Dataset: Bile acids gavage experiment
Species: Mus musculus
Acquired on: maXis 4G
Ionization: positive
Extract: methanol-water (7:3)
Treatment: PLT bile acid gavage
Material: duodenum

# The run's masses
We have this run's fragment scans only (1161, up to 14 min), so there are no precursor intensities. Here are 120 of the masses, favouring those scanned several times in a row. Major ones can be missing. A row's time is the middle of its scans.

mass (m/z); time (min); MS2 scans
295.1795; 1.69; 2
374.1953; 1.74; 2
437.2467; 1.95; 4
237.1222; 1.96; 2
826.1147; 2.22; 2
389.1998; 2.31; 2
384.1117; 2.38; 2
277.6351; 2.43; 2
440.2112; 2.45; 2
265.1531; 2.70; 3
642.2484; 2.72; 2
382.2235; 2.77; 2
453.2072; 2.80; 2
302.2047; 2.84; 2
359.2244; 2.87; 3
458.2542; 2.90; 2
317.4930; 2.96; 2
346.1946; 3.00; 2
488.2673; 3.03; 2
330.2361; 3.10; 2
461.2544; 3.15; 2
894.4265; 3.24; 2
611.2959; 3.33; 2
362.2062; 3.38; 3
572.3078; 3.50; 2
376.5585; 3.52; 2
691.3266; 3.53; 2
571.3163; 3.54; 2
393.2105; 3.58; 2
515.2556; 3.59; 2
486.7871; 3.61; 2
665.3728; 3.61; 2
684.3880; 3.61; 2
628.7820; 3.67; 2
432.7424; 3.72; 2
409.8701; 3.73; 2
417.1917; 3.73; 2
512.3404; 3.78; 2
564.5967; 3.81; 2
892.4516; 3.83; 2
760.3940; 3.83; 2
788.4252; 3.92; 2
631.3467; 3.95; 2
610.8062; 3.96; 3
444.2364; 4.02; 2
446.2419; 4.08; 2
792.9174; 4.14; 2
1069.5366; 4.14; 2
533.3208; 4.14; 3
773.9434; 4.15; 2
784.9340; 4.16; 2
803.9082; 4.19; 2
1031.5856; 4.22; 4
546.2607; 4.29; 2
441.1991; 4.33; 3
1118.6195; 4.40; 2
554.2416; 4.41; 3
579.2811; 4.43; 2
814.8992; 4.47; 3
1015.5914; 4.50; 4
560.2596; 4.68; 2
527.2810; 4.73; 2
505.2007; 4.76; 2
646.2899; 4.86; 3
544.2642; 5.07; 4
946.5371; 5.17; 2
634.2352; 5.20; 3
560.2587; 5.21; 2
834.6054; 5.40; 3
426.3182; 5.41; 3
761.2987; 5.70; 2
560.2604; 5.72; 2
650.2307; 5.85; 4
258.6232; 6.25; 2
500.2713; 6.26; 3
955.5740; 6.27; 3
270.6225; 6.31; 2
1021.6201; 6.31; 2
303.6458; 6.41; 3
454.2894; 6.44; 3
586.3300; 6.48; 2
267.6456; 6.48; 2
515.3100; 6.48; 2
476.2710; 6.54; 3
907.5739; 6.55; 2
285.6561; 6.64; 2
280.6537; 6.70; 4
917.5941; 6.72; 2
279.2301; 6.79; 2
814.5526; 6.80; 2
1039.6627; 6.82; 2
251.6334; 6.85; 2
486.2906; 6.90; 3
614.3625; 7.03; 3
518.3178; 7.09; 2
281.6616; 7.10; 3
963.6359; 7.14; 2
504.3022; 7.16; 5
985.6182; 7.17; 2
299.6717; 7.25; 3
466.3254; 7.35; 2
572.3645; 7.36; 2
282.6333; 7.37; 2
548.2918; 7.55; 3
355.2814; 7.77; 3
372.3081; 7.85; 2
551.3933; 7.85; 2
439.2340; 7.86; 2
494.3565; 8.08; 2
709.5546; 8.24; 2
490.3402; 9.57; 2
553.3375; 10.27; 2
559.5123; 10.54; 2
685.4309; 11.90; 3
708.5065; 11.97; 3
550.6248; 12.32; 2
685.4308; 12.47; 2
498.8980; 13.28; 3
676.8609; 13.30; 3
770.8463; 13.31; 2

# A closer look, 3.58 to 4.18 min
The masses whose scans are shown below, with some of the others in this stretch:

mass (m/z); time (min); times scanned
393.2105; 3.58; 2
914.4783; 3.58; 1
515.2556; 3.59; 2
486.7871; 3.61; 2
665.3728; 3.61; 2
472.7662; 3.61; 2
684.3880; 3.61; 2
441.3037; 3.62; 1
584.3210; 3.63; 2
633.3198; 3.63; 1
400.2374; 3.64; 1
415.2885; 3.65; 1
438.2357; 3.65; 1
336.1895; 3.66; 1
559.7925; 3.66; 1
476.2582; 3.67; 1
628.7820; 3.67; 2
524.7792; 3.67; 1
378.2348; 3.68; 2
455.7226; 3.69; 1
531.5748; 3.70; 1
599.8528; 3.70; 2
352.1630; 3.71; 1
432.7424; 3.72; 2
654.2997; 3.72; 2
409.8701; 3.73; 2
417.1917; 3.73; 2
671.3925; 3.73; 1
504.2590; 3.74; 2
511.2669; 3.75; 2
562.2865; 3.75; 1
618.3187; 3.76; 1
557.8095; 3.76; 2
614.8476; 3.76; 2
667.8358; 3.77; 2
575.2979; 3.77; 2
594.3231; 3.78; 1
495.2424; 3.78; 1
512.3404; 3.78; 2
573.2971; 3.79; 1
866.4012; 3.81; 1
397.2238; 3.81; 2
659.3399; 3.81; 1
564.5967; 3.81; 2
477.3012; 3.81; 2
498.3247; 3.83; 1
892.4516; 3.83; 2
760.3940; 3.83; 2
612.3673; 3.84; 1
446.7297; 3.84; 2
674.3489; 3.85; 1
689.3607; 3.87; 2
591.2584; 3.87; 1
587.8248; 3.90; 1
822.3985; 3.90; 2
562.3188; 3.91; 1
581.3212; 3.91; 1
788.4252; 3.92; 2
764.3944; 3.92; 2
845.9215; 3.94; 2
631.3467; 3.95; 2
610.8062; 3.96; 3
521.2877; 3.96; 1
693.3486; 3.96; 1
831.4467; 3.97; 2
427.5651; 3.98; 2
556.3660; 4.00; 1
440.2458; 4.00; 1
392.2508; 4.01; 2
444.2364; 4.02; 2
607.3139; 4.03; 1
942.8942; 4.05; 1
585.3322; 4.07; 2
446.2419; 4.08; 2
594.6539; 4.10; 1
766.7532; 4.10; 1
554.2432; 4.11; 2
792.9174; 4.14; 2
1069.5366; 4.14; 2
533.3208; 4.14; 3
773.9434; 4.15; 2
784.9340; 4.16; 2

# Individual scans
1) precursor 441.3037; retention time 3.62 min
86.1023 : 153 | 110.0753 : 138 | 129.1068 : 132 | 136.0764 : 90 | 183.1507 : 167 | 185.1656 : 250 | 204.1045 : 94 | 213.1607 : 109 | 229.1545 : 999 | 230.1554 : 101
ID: Likely formula C22H40N4O5 ([M+H]+, ion C22H41N4O5+). (p = 0.75).
Fragment ions: m/z 229.1545 C11H21N2O3+; m/z 213.1607 C11H21N2O2+; m/z 185.1656 C10H21N2O+; m/z 136.0764 C8H10NO+

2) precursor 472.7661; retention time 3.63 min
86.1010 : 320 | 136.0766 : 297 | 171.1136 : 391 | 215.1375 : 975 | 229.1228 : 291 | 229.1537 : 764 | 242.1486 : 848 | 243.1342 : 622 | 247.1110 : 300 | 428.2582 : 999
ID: Low-mass fragments fit 136.0766 C8H10NO+. Commonly read as 136.0766 (tyrosine immonium), though other structures fit.

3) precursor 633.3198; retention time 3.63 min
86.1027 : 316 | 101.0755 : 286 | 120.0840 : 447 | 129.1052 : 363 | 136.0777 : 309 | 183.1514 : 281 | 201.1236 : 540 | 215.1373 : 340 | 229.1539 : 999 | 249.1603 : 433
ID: Ion formula probably C30H45N6O9+. (p = 0.52).
Fragment ions: m/z 249.1603 C14H21N2O2+; m/z 229.1539 C11H21N2O3+; m/z 201.1236 C9H17N2O3+

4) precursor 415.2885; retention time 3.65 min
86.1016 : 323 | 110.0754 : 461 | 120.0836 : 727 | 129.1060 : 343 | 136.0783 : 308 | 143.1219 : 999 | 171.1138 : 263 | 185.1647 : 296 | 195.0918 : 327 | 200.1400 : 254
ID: The ion is C20H39N4O5+. This scan alone may not settle the call. Much of the strong signal is not assigned to this ion.

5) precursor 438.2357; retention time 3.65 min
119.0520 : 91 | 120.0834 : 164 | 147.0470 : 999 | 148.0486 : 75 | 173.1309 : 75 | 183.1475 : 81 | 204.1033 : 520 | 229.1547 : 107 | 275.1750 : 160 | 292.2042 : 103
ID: Ion formula probably C25H32N3O4+. This scan alone may not settle the call. Much of the strong signal is not assigned to this ion.

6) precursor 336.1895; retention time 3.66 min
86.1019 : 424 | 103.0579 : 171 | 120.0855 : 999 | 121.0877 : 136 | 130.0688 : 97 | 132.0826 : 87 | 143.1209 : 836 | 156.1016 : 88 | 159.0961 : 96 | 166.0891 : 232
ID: The ion is C17H26N3O4+. Much of the strong signal is not assigned to this ion.

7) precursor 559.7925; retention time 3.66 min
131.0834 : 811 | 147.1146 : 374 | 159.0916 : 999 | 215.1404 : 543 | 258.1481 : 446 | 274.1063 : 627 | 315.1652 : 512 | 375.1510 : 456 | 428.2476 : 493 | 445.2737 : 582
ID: Low-mass fragments fit 159.0916 C10H11N2+. Commonly read as 159.0916 (tryptophan immonium), though other structures fit.

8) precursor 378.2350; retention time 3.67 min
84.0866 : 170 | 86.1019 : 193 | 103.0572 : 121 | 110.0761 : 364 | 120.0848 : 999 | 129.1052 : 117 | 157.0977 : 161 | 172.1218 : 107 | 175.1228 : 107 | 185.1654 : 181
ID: The ion is C20H32N3O4+. Much of the strong signal is not assigned to this ion.

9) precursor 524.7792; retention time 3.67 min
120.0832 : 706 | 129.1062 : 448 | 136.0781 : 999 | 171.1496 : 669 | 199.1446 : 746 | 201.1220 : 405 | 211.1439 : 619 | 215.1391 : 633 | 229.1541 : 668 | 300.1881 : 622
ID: Low-mass fragments fit 171.1496 C9H19N2O+.

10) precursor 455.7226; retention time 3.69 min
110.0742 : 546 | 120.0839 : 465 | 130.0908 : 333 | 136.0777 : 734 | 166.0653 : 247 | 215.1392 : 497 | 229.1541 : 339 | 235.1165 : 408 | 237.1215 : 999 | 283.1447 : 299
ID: Unassigned.

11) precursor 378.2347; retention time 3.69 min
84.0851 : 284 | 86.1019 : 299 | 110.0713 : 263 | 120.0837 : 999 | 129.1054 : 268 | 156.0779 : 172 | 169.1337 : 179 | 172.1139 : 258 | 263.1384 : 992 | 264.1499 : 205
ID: The ion is C20H32N3O4+. This scan alone may not settle the call. Much of the strong signal is not assigned to this ion.

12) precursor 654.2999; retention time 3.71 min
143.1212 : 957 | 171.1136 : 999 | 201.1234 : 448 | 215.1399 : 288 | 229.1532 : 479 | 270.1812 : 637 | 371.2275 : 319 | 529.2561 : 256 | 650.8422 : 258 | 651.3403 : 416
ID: No confident match or formula.

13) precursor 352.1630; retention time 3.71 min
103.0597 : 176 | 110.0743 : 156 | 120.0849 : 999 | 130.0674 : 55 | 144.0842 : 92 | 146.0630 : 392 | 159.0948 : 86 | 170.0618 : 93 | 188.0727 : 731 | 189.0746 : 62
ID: The ion is C20H22N3O3+. This scan alone may not settle the call. Much of the strong signal is not assigned to this ion.

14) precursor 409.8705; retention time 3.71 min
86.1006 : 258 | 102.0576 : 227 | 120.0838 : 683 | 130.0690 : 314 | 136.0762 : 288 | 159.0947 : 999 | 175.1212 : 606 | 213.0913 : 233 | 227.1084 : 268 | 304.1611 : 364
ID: Low-mass fragments fit 136.0762 C8H10NO+. Commonly read as 136.0762 (tyrosine immonium), though other structures fit.

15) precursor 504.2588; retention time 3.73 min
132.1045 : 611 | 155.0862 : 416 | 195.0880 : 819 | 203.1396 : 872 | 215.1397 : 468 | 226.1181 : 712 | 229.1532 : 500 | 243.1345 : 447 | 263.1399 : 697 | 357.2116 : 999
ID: Low-mass fragments fit 155.0862 C12H11+.

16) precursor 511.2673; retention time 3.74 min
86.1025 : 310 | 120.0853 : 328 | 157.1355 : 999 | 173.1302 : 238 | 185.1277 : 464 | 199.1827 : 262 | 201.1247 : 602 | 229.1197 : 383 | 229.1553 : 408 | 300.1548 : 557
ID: Unknown.

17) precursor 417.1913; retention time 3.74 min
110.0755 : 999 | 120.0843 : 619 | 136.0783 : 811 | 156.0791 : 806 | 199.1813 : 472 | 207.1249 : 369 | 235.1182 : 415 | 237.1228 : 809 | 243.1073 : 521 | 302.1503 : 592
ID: Unknown.

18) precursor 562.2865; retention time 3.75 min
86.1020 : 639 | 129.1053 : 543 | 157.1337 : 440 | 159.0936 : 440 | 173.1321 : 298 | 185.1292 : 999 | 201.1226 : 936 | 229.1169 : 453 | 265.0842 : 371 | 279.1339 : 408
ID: Low-mass fragments fit 173.1321 C13H17+, 157.1337 C8H17N2O+.

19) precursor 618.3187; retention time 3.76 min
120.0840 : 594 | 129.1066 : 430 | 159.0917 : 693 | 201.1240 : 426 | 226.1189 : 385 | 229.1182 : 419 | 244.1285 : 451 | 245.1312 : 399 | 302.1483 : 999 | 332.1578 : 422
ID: Low-mass fragments fit 159.0917 C10H11N2+. Commonly read as 159.0917 (tryptophan immonium), though other structures fit.

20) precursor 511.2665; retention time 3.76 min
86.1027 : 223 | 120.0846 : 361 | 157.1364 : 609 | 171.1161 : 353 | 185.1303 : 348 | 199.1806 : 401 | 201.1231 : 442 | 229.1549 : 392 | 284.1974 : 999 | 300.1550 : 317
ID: Low-mass fragments fit 171.1161 C13H15+.

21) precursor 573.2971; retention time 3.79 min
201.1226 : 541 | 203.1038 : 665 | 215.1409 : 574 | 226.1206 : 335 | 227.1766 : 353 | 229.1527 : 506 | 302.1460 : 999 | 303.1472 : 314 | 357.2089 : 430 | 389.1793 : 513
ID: No confident match or formula.

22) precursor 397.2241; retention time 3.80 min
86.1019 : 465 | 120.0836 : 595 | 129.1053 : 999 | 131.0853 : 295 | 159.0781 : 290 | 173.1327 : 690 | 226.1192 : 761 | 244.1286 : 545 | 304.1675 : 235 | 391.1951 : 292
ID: Low-mass fragments fit 173.1327 C13H17+, 131.0853 C10H11+.

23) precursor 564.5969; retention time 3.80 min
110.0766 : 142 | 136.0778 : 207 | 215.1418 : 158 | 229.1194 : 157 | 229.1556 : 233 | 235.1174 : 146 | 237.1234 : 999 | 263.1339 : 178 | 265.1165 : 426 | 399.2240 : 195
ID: No annotation.

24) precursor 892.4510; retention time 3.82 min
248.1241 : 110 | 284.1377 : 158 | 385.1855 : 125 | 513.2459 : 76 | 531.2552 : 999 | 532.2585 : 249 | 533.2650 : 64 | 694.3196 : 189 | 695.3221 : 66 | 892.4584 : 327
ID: [M+H]+ of C44H61N9O11; probably CC(C)C(N)C(=O)NC(C(=O)NC(Cc1ccc(O)cc1)C(=O)N1CCCC1C(=O)NC(Cc1c[nH]c2ccccc12)C(=O)NC(C(=O)NC(CCC(N)=O)C(=O)O)C(C)O)C(C)C or a near isomer. (p = 0.76)

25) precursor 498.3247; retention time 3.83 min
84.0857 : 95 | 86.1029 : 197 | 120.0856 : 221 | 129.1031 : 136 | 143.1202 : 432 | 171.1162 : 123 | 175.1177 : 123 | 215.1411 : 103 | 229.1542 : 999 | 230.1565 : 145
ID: Ion formula probably C24H44N5O6+. (p = 0.79).
Fragment ions: m/z 229.1542 C11H21N2O3+; m/z 215.1411 C13H17N3+•; m/z 171.1162 C13H15+; m/z 129.1031 C6H13N2O+

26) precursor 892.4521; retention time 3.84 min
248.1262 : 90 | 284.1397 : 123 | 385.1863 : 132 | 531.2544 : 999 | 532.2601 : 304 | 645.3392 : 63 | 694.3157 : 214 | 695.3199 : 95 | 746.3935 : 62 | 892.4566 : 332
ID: [M+H]+ of C44H61N9O11; probably CC(C)C(N)C(=O)NC(C(=O)NC(Cc1ccc(O)cc1)C(=O)N1CCCC1C(=O)NC(Cc1c[nH]c2ccccc12)C(=O)NC(C(=O)NC(CCC(N)=O)C(=O)O)C(C)O)C(C)C or a near isomer. (p = 0.76).
Fragment ions: m/z 892.4566 precursor; m/z 284.1397 C16H18N3O2+; m/z 248.1262 C10H14N7O+

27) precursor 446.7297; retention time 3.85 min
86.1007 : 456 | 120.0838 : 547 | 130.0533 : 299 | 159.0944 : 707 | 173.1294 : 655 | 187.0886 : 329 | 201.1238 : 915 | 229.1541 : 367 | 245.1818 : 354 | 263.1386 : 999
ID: Unknown.

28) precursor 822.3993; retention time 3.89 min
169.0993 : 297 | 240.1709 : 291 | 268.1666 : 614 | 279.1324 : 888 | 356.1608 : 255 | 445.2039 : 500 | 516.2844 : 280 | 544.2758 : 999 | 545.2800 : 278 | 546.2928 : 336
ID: Likely formula C41H55N7O11 ([M+H]+, ion C41H56N7O11+). (p = 0.85).
Fragment ions: m/z 268.1666 C13H22N3O3+; m/z 240.1709 C12H22N3O2+

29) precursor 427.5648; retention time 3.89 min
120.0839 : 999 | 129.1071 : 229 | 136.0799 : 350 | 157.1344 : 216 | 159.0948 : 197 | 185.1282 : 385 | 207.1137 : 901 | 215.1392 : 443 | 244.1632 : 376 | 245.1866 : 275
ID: Low-mass fragments fit 157.1344 C8H17N2O+.

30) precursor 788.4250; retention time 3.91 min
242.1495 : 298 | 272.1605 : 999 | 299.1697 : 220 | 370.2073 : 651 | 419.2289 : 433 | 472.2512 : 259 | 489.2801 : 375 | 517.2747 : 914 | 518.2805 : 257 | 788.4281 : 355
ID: Ion formula probably C37H58N9O10+. (p = 0.53).
Fragment ions: m/z 788.4281 precursor; m/z 472.2512 C19H34N7O7+; m/z 242.1495 C11H20N3O3+

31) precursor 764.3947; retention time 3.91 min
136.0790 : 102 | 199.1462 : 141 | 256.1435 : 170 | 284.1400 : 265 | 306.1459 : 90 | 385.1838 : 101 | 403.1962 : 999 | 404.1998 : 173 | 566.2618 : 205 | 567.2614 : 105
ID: [M+H]+ of C39H53N7O9; a weak lead is CC(C)C(N)C(=O)NC(C(=O)NC(Cc1ccc(O)cc1)C(=O)N1CCCC1C(=O)NC(Cc1c[nH]c2ccccc12)C(=O)NC(C(=O)O)C(C)O)C(C)C or something close to it. This scan alone may not settle the call. (p = 0.67).
Fragment ions: m/z 566.2618 C29H36N5O7+; m/z 284.1400 C16H18N3O2+; m/z 256.1435 C15H18N3O+

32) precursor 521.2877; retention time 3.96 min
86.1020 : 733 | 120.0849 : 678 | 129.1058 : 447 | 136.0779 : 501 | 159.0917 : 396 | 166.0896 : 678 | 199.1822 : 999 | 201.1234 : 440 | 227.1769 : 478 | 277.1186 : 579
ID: Low-mass fragments fit 159.0917 C10H11N2+. Commonly read as 159.0917 (tryptophan immonium), though other structures fit.

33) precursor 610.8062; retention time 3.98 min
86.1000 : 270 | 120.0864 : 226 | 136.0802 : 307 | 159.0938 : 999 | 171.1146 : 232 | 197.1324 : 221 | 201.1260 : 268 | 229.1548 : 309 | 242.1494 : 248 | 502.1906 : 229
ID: No annotation.

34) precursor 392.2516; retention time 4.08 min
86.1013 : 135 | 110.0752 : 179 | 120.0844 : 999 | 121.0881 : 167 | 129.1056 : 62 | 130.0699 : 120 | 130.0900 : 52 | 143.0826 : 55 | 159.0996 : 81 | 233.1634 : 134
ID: The ion is C21H34N3O4+. Much of the strong signal is not assigned to this ion.

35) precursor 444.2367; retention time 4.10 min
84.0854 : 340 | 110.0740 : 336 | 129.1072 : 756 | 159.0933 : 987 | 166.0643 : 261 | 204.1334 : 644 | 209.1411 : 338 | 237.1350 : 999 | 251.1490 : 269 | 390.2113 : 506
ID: No confident match or formula.

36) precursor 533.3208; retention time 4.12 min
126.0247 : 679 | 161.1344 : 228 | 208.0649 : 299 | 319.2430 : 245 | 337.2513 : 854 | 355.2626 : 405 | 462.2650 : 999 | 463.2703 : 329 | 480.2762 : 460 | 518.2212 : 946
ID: Likely formula C26H45NO7S ([M+NH4]+, ion C26H49N2O7S+). (p = 0.95). Class: Steroids and steroid derivatives.
Fragment ions: m/z 480.2762 C26H42NO5S+ (loss of 2 H2O + NH3); m/z 355.2626 C24H35O2+; m/z 208.0649 C7H14NO4S+; m/z 126.0247 C5H6N2S+•
Possible structures for C26H45NO7S [M+NH4]+ (probability): 0.27 taurohyocholic acid, CC(CCC(=O)NCCS(=O)(=O)O)C1CCC2C3C(O)C(O)C4CC(O)CCC4(C)C3CCC12C; 0.05 CC(CCC(=O)NCCS(=O)(=O)O)C1CCC2C3(O)CCC4CC(O)CCC4(C)C3CC(O)C12C; 0.04 CC(CCC(=O)NCCS(=O)(=O)O)C1CCC2(O)C3C(O)CC4CC(O)CCC4(C)C3CCC12C; 0.64 something else

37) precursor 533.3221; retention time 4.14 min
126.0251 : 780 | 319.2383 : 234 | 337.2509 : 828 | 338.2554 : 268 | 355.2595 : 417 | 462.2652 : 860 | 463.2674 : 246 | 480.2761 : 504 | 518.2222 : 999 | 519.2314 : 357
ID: The ion is C26H49N2O7S+. (p = 0.99). Class: Steroids and steroid derivatives.
Fragment ions: m/z 480.2761 C26H42NO5S+ (loss of 2 H2O + NH3); m/z 355.2595 C19H35N2O4+; m/z 319.2383 C19H31N2O2+; m/z 126.0251 C5H6N2S+•

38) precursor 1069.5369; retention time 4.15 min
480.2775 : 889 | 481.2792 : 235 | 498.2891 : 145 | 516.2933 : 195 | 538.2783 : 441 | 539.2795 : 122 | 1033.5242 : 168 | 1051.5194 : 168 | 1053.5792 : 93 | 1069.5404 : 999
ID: Ion formula probably C52H90KN2O14S2+. Another ion of the same compound would help confirm this. (p = 0.73).
Fragment ions: m/z 1069.5404 precursor; m/z 1033.5242 C52H86KN2O12S2+ (loss of 2 H2O)

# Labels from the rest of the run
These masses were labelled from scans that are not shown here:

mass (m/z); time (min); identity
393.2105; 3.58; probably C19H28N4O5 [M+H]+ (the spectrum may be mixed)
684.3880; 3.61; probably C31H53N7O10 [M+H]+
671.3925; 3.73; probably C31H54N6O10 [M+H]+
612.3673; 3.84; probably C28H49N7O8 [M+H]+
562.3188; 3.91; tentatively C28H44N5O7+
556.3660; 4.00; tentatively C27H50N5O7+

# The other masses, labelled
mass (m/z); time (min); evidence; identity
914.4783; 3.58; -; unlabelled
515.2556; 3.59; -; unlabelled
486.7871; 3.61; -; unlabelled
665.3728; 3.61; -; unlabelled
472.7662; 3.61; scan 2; unlabelled
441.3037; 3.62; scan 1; probably C22H40N4O5 [M+H]+
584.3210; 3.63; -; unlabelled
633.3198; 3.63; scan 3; tentatively C30H45N6O9+
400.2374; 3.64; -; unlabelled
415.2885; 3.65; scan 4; probably C20H39N4O5+ (the spectrum may be mixed)
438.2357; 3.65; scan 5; tentatively C25H32N3O4+ (the spectrum may be mixed)
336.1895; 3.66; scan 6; probably C17H26N3O4+ (the spectrum may be mixed)
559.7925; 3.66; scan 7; unlabelled
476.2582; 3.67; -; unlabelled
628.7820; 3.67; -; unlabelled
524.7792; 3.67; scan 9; unlabelled
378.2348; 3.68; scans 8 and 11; probably C20H32N3O4+ (the spectrum may be mixed)
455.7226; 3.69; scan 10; unlabelled
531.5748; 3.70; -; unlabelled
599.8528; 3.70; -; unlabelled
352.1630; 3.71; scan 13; probably C20H22N3O3+ (the spectrum may be mixed)
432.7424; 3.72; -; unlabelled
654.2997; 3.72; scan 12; unlabelled
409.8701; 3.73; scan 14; unlabelled
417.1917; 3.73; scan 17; unlabelled
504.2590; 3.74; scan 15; unlabelled
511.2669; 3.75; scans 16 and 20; unlabelled
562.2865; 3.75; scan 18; unlabelled
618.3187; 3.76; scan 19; unlabelled
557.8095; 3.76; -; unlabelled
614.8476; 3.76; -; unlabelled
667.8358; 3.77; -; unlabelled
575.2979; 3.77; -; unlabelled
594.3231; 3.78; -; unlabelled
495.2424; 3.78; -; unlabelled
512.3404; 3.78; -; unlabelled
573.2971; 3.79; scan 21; unlabelled
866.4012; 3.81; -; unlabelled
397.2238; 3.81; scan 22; unlabelled
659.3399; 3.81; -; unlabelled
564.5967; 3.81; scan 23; unlabelled
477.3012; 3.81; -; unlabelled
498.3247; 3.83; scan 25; tentatively C24H44N5O6+
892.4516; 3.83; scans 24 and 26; likely CC(C)C(N)C(=O)NC(C(=O)NC(Cc1ccc(O)cc1)C(=O)N1CCCC1C(=O)NC(Cc1c[nH]c2ccccc12)C(=O)NC(C(=O)NC(CCC(N)=O)C(=O)O)C(C)O)C(C)C or an isomer, C44H61N9O11 [M+H]+
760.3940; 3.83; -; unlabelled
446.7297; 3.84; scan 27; unlabelled
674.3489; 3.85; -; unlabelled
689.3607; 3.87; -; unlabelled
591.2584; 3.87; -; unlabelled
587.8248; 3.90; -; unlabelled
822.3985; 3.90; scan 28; probably C41H55N7O11 [M+H]+
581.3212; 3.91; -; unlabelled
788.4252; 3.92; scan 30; tentatively C37H58N9O10+
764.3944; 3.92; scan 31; tentatively CC(C)C(N)C(=O)NC(C(=O)NC(Cc1ccc(O)cc1)C(=O)N1CCCC1C(=O)NC(Cc1c[nH]c2ccccc12)C(=O)NC(C(=O)O)C(C)O)C(C)C or an isomer, C39H53N7O9 [M+H]+
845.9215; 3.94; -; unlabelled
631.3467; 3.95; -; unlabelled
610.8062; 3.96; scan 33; unlabelled
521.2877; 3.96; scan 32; unlabelled
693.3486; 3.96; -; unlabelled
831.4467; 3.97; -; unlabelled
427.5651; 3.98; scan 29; unlabelled
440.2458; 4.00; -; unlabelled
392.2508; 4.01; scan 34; probably C21H34N3O4+ (the spectrum may be mixed)
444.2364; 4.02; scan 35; unlabelled
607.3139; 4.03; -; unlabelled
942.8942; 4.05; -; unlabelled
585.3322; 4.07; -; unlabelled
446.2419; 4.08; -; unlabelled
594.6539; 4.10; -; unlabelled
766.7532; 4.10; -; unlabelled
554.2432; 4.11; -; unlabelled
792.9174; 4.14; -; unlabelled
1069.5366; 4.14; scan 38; tentatively C52H90KN2O14S2+
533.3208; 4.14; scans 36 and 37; probably C26H45NO7S [M+NH4]+
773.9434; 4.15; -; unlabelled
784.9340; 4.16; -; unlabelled